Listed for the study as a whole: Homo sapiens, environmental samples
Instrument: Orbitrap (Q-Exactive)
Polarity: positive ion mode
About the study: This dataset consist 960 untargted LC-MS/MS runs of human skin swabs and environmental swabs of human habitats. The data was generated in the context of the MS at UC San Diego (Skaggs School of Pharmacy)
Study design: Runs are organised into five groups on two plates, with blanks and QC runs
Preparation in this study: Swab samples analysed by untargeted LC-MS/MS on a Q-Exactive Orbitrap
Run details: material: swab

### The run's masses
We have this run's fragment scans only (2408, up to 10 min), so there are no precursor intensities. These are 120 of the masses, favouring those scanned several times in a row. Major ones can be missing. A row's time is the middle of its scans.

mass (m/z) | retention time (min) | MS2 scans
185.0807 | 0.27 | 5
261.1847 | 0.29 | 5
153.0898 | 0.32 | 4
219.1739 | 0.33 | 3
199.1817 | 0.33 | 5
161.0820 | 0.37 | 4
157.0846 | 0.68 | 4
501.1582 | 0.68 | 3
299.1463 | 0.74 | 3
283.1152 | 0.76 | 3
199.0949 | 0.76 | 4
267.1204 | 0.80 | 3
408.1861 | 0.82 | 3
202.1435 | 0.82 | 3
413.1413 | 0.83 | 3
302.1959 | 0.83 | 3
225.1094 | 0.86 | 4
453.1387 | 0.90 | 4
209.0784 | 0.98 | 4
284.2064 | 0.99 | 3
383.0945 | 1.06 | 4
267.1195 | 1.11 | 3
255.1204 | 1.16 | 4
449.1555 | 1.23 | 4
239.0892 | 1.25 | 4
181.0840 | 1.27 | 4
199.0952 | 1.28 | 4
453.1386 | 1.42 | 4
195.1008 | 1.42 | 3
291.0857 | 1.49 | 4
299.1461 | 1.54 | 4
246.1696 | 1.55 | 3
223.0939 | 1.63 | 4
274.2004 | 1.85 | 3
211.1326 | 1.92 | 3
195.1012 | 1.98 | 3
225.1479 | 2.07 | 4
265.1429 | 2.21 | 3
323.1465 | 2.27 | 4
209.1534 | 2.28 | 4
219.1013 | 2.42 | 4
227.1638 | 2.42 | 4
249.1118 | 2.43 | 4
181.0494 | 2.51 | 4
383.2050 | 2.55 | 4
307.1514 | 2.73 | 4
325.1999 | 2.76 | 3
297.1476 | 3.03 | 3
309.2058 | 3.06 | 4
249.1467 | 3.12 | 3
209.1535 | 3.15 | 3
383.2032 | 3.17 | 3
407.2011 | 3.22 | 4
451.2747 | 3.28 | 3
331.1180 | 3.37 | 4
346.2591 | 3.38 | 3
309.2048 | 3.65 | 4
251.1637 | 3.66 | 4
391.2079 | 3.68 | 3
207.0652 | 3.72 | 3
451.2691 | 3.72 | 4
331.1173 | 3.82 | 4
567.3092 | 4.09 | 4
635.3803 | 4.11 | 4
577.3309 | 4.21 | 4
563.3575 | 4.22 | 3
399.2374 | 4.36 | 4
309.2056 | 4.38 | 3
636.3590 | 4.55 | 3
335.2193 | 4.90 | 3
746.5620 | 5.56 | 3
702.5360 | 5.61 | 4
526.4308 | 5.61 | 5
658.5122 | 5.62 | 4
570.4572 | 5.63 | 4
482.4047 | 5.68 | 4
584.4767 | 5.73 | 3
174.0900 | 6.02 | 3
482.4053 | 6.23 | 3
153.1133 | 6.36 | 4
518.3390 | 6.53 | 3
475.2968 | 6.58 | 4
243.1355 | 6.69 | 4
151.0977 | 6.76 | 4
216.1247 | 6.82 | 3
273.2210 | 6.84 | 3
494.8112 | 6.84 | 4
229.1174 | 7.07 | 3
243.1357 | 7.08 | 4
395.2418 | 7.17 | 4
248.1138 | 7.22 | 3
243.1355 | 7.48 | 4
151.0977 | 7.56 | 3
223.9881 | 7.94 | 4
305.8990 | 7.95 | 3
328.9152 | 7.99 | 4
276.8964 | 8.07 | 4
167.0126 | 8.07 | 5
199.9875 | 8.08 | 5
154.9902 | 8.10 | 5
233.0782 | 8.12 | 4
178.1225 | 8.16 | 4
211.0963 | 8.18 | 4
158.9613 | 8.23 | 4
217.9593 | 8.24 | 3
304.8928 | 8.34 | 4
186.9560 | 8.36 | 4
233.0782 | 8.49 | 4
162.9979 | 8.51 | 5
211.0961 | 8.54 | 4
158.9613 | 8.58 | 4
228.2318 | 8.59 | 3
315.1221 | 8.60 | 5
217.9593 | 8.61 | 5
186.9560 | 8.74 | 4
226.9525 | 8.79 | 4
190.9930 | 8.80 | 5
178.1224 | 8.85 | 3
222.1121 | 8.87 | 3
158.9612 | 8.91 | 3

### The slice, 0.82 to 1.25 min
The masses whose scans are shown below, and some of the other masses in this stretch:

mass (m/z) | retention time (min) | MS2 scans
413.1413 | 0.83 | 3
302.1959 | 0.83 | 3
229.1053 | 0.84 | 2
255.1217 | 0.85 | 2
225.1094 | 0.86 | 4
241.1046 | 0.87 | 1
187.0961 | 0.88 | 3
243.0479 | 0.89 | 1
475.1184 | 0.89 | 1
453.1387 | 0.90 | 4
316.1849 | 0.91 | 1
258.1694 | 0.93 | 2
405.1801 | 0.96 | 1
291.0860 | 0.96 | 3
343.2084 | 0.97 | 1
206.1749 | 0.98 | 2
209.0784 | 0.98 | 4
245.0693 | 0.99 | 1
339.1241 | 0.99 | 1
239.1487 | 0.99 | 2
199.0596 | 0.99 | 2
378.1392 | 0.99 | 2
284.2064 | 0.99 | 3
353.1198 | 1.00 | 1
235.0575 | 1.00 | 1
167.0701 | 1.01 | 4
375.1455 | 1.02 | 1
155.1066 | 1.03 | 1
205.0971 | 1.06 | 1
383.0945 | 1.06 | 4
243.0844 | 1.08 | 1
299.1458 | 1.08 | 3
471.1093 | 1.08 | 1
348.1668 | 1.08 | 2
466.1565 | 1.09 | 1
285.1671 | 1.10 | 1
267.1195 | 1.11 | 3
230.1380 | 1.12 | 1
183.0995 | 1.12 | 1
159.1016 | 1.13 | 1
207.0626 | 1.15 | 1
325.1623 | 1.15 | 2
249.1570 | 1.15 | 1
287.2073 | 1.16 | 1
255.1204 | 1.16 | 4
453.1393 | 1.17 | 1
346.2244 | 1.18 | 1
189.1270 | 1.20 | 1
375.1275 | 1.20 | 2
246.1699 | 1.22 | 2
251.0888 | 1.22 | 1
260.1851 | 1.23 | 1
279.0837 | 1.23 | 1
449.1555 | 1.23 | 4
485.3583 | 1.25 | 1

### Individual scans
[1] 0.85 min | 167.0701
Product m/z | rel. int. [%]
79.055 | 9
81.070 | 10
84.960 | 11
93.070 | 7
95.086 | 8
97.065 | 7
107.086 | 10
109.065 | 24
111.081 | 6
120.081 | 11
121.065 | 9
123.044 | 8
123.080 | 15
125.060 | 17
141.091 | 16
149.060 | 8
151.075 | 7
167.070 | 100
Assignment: Mass differences fit H2O to 149.060, C2H2O to 125.060, CH2O2 to 121.065, C3H2O3 to 81.070. Low-mass fragments fit 125.060 C7H9O2+, 123.044 C7H7O2+, 121.065 C8H9O+, 111.081 C7H11O+, 109.065 C7H9O+, 107.086 C8H11+, 97.065 C6H9O+, 95.086 C7H11+, 93.070 C7H9+, 81.070 C6H9+, 79.055 C6H7+.

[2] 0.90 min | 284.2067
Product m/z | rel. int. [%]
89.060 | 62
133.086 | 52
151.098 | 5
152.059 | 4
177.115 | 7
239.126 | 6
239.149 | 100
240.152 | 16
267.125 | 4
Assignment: Likely formula C12H26O6 ([M+NH4]+, ion C12H30NO6+). This scan alone may not settle the call.
Fragment ions: 239.149 C10H23O6+ (C2H7N lost) | 133.086 C6H13O3+ | 89.060 C4H9O2+

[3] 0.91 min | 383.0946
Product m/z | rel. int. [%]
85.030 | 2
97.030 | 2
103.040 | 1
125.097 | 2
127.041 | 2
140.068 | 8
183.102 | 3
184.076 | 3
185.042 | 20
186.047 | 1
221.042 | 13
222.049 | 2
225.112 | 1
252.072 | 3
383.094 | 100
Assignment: Likely formula C15H20O10 ([M+Na]+, ion C15H20NaO10+).
Fragment ions: 383.094 C15H20NaO10+ (precursor) | 225.112 C12H17O4+ (C3H3NaO6 lost) | 221.042 C9H10NaO5+ (C6H10O5 lost) | 185.042 C6H10NaO5+ (C9H10O5 lost) | 183.102 C10H15O3+ (C5H5NaO7 lost)
Possible structures for C15H20O10 [M+Na]+ (probability): Benzoic acid + 1O, 2MeO, O-Hex, COc1cc(C(=O)OC2OC(CO)C(O)C(O)C2O)cc(OC)c1O: 11% | Glucosyringic acid, COc1cc(C(=O)O)cc(OC)c1OC1OC(CO)C(O)C(O)C1O: 10% | COc1cc(C(=O)OC2OC(CO)C(O)C(O)C2O)cc(O)c1OC: 6% | not listed: 73%

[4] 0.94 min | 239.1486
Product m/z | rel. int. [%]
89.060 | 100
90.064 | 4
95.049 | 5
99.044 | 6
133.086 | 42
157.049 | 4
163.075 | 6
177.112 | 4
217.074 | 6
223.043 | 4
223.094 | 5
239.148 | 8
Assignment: Tentatively pentaethylene glycol, OCCOCCOCCOCCOCCO or a related isomer (C10H22O6, [M+H]+). Likely class: Organooxygen compounds.
Fragment ions: 239.148 C10H23O6+ (precursor) | 177.112 C8H17O4+ (C2H6O2 lost) | 133.086 C6H13O3+ (C4H10O3 lost) | 99.044 C5H7O2+ | 95.049 C6H7O+ | 89.060 C4H9O2+ (C6H14O4 lost)
Possible structures for C10H22O6 [M+H]+ (probability): pentaethylene glycol, OCCOCCOCCOCCOCCO: 43% | not listed: 57%

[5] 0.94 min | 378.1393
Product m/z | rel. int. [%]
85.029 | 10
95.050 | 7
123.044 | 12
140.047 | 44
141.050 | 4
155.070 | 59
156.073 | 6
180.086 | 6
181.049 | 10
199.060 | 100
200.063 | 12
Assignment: Appears at about the same time as scan 3, and together they fit one molecule, C15H20O10, as [M+Na]+ there and [M+NH4]+ here. [M+NH4]+ of C15H20O10: Glucosyringic acid, COc1cc(C(=O)O)cc(OC)c1OC1OC(CO)C(O)C(O)C1O, or an isomer much like it. Likely class: Tannins.
Fragment ions: 199.060 C9H11O5+ (C6H13NO5 lost) | 181.049 C9H9O4+ (C6H15NO6 lost) | 180.086 C6H14NO5+ (C9H10O5 lost) | 155.070 C8H11O3+ | 140.047 C7H8O3+• | 123.044 C7H7O2+ | 95.050 C6H7O+ | 85.029 C4H5O2+
Possible structures for C15H20O10 [M+NH4]+ (probability): Glucosyringic acid, COc1cc(C(=O)O)cc(OC)c1OC1OC(CO)C(O)C(O)C1O: 40% | Benzoic acid + 1O, 2MeO, O-Hex, COc1cc(C(=O)OC2OC(CO)C(O)C(O)C2O)cc(OC)c1O: 12% | not listed: 48%

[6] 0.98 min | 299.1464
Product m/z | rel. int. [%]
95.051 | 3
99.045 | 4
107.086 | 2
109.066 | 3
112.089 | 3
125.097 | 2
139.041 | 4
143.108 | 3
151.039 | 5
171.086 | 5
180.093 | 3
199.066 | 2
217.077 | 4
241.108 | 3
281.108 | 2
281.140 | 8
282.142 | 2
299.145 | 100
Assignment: Ion formula probably C13H24NaO6+. This scan alone may not settle the call.

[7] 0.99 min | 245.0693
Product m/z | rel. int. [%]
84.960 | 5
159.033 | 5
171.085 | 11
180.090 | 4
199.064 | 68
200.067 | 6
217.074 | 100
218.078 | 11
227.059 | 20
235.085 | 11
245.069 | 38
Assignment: Reads as metal adduct ion.

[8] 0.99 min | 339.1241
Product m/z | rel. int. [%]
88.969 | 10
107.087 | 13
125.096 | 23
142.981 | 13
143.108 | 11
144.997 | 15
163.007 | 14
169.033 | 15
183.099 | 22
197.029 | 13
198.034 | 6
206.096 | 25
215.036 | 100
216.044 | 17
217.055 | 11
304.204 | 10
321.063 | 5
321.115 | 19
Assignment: Likely iron adduct ion: FeC16H27O4+. This scan alone may not settle the call.

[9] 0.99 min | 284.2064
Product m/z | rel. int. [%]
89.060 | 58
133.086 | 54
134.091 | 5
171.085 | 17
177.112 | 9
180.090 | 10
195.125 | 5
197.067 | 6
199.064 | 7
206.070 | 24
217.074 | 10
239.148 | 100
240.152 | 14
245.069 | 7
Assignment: Likely formula C12H26O6 ([M+NH4]+, ion C12H30NO6+). This scan alone may not settle the call.
Fragment ions: 239.148 C10H23O6+ (C2H7N lost) | 133.086 C6H13O3+ | 89.060 C4H9O2+

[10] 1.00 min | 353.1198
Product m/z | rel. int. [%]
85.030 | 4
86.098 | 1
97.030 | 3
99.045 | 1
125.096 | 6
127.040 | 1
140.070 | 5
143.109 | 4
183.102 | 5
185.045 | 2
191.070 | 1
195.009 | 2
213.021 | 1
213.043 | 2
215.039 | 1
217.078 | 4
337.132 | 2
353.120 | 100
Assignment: No annotation.

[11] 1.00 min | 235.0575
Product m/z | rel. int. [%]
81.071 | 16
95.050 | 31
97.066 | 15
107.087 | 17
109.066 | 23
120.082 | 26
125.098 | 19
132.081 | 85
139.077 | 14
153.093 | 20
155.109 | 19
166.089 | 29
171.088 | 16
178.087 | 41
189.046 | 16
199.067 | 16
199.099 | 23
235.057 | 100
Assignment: Low-mass fragments fit 171.088 C6H11N4O2+, 95.050 C6H7O+.

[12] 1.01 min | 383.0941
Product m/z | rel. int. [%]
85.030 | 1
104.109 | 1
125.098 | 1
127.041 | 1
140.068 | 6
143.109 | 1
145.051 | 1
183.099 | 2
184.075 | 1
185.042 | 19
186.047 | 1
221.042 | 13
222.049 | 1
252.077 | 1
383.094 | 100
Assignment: Appears at about the same time as scan 5, and together they fit one molecule, C15H20O10, as [M+NH4]+ there and [M+Na]+ here. The ion is then C15H20NaO10+.
Fragment ions: 383.094 C15H20NaO10+ (precursor) | 221.042 C9H10NaO5+ (C6H10O5 lost) | 185.042 C6H10NaO5+ (C9H10O5 lost) | 183.099 C8H16NaO3+ (C7H4O7 lost)
Possible structures for C15H20O10 [M+Na]+ (probability): Benzoic acid + 1O, 2MeO, O-Hex, COc1cc(C(=O)OC2OC(CO)C(O)C(O)C2O)cc(OC)c1O: 11% | Glucosyringic acid, COc1cc(C(=O)O)cc(OC)c1OC1OC(CO)C(O)C(O)C1O: 10% | COc1cc(C(=O)OC2OC(CO)C(O)C(O)C2O)cc(O)c1OC: 6% | not listed: 73%

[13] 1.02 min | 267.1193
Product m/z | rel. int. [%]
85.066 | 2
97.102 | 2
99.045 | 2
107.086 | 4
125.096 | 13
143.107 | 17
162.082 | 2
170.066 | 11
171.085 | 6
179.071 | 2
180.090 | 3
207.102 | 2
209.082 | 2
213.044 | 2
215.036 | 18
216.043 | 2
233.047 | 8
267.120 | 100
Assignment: Ion formula probably C12H20NaO5+. This scan alone may not settle the call.

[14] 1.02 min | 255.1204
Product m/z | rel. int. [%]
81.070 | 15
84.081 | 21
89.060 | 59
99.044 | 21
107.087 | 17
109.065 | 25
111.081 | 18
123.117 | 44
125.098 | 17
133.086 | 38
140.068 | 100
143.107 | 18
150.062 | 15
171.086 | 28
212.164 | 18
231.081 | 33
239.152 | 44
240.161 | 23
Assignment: Low-mass fragments fit 143.107 C8H15O2+, 133.086 C6H13O3+, 123.117 C9H15+, 111.081 C7H11O+, 99.044 C5H7O2+, 89.060 C4H9O2+, 84.081 C5H10N+, 81.070 C6H9+.

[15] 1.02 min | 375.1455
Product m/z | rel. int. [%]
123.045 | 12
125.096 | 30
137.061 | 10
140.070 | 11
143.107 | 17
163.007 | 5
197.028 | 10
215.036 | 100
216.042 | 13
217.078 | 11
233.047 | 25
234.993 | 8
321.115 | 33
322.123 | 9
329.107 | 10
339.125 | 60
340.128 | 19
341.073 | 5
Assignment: Mass differences fit 2 H2O to 339.125, 3 H2O to 321.115. Low-mass fragments fit 143.107 C8H15O2+.

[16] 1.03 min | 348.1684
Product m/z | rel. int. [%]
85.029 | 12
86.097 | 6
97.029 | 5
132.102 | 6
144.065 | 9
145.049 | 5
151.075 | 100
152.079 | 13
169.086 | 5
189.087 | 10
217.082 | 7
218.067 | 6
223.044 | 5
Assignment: Low-mass fragments fit 144.065 C6H10NO3+, 132.102 C6H14NO2+, 97.029 C5H5O2+, 86.097 C5H12N+, 85.029 C4H5O2+.

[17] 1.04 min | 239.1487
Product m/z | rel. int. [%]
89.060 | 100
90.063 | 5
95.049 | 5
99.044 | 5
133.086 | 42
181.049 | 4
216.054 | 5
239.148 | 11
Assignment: Tentatively pentaethylene glycol, OCCOCCOCCOCCOCCO (C10H22O6, [M+H]+). Likely class: Organooxygen compounds.
Fragment ions: 239.148 C10H23O6+ (precursor) | 133.086 C6H13O3+ (C4H10O3 lost) | 99.044 C5H7O2+ | 95.049 C6H7O+ | 89.060 C4H9O2+ (C6H14O4 lost)
Possible structures for C10H22O6 [M+H]+ (probability): pentaethylene glycol, OCCOCCOCCOCCOCCO: 52% | not listed: 48%

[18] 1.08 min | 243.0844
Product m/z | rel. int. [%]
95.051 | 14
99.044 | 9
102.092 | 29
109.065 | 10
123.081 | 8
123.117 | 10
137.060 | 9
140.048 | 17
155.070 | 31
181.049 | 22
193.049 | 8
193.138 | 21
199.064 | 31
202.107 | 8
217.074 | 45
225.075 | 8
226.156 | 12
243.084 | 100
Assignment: Ion formula probably C9H16NaO6+. Another ion of the same compound would help confirm this.

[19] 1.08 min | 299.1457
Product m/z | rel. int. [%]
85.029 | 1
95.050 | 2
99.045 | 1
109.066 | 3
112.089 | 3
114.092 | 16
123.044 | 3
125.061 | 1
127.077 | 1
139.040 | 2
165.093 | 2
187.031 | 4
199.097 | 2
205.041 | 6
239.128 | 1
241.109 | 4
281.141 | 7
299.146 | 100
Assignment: Ion formula probably C13H24NaO6+. This scan alone may not settle the call.

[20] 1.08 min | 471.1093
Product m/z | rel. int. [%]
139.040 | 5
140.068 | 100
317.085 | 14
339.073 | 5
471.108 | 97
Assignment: Composition C18H24NaO13+; not identified further. Another ion of the same compound would help confirm this.

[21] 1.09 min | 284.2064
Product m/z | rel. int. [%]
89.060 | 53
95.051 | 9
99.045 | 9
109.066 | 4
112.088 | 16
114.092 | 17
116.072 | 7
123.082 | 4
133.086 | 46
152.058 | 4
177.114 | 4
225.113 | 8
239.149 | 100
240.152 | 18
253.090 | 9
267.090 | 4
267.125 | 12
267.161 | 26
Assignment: Likely formula C12H26O6 ([M+NH4]+, ion C12H30NO6+). Likely class: Organooxygen compounds. This scan alone may not settle the call.
Fragment ions: 239.149 C10H23O6+ (C2H7N lost) | 133.086 C6H13O3+ | 89.060 C4H9O2+
Possible structures for C12H26O6 [M+NH4]+ (probability): 3,6,9,12,15-Pentaoxaheptadecan-1-ol, CCOCCOCCOCCOCCOCCO: 49% | not listed: 51%

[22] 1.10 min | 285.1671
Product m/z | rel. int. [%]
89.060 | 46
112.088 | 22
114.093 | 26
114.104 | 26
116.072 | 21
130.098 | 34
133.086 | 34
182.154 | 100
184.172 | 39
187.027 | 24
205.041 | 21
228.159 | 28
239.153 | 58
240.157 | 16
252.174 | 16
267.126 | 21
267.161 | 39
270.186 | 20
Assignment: Low-mass fragments fit 133.086 C6H13O3+, 130.098 C5H12N3O+, 89.060 C4H9O2+.

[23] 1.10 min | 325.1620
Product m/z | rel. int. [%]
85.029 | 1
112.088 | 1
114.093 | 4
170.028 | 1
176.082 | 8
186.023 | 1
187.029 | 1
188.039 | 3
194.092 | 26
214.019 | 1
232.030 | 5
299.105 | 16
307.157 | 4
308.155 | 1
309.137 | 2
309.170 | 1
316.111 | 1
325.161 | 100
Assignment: Ion formula probably C15H26NaO6+. This scan alone may not settle the call.
Fragment ions: 325.161 C15H26NaO6+ (precursor) | 85.029 C4H5O2+

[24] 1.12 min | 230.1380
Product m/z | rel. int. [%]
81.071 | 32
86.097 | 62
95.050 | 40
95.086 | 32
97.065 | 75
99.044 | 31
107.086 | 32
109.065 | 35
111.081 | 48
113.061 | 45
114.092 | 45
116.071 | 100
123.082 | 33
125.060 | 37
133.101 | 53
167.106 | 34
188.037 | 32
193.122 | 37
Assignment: Composition C11H20NO4+; not identified further.
Fragment ions: 167.106 C10H15O2+ (CH5NO2 lost) | 133.101 C10H13+ | 125.060 C7H9O2+ (C4H11NO2 lost) | 111.081 C7H11O+ (C4H9NO3 lost) | 109.065 C7H9O+ (C4H11NO3 lost) | 107.086 C8H11+ (C3H9NO4 lost) | 99.044 C5H7O2+ (C6H13NO2 lost) | 97.065 C6H9O+ (C5H11NO3 lost) | 95.086 C7H11+ (C4H9NO4 lost) | 95.050 C6H7O+ (C5H13NO3 lost) | 81.071 C6H9+ (C5H11NO4 lost)

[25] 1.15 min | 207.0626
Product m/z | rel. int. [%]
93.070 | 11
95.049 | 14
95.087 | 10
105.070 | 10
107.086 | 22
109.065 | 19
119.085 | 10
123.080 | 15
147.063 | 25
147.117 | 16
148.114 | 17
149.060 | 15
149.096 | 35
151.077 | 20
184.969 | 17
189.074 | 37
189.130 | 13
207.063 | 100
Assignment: Composition C9H12NaO4+; not identified further. Another ion of the same compound would help confirm this.

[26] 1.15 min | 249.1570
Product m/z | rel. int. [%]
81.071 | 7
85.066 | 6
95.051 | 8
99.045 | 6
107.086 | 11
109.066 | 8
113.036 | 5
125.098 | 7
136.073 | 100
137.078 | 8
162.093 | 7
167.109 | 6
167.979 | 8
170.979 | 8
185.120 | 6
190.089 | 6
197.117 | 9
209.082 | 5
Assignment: Ion formula probably C12H22N2NaO2+. Another ion of the same compound would help confirm this.
Fragment ions: 136.073 C6H11NNaO+ (C6H11NO lost) | 107.086 C8H11+ (C4H11N2NaO2 lost)

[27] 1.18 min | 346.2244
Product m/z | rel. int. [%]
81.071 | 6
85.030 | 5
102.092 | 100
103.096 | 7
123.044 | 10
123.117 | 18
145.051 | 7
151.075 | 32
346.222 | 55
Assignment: Low-mass fragments fit 123.117 C9H15+, 123.044 C7H7O2+, 102.092 C5H12NO+.

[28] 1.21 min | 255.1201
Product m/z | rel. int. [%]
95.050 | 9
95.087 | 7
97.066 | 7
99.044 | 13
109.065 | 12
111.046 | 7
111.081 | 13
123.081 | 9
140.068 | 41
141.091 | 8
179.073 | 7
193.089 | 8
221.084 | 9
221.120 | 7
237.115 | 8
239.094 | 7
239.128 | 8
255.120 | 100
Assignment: Low-mass fragments fit 141.091 C8H13O2+, 111.081 C7H11O+, 99.044 C5H7O2+.

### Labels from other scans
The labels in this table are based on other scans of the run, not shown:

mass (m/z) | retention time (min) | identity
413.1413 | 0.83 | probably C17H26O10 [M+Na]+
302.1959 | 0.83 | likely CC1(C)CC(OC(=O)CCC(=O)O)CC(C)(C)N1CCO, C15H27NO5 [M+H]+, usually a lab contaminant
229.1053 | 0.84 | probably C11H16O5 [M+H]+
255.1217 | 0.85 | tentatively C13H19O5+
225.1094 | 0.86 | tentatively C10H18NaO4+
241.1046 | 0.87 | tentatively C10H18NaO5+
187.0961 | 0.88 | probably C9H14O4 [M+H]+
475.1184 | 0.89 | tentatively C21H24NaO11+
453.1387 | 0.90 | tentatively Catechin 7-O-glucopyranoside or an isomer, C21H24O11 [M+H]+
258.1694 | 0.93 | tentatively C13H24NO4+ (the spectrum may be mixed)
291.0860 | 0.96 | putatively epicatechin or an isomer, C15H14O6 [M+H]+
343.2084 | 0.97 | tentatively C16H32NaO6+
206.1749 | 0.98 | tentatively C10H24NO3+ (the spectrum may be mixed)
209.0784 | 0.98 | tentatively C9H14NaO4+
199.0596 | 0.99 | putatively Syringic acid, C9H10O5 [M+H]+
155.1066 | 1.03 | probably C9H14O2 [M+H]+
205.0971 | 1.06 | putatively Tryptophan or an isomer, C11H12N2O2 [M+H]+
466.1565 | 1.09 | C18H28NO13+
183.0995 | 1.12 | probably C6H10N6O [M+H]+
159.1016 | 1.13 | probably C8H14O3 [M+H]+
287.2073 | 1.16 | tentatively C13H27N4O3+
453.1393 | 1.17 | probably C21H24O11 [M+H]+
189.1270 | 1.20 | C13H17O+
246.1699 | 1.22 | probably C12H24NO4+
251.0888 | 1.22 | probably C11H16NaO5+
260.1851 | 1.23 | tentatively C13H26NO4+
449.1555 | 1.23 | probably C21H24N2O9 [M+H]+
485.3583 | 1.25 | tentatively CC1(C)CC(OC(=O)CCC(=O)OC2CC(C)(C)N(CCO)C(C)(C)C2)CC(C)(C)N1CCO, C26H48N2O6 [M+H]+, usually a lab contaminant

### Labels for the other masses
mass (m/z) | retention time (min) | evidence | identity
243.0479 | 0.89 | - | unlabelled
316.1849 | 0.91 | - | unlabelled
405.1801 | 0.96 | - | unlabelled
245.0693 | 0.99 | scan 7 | probably a metal adduct ion
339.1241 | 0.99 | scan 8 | probably an iron adduct ion
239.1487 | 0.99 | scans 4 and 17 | tentatively pentaethylene glycol or an isomer, C10H22O6 [M+H]+, usually a lab contaminant
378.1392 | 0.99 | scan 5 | Glucosyringic acid or an isomer, C15H20O10 [M+NH4]+
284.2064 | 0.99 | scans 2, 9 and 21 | probably C12H26O6 [M+NH4]+
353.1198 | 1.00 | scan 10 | unlabelled
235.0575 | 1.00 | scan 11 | unlabelled
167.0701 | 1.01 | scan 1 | unlabelled
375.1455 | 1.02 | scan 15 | unlabelled
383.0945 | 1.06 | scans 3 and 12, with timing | probably [M+Na]+ of the molecule that gives 378.1392 (Glucosyringic acid or an isomer)
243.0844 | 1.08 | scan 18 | tentatively C9H16NaO6+
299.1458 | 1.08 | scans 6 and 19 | tentatively C13H24NaO6+
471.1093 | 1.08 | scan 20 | probably C18H24NaO13+
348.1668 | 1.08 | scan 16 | unlabelled
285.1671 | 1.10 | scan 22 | unlabelled
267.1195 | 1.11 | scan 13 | tentatively C12H20NaO5+
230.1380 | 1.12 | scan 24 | C11H20NO4+
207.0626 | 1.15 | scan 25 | probably C9H12NaO4+
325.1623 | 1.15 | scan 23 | tentatively C15H26NaO6+
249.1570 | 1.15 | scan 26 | tentatively C12H22N2NaO2+
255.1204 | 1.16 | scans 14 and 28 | unlabelled
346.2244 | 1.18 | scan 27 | unlabelled
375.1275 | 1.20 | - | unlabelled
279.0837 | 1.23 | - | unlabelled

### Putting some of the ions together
- At 0.99 min, 2 masses probably come from one molecule, Glucosyringic acid or an isomer (C15H20O10): 378.1392 [M+NH4]+ and 383.0945 [M+Na]+.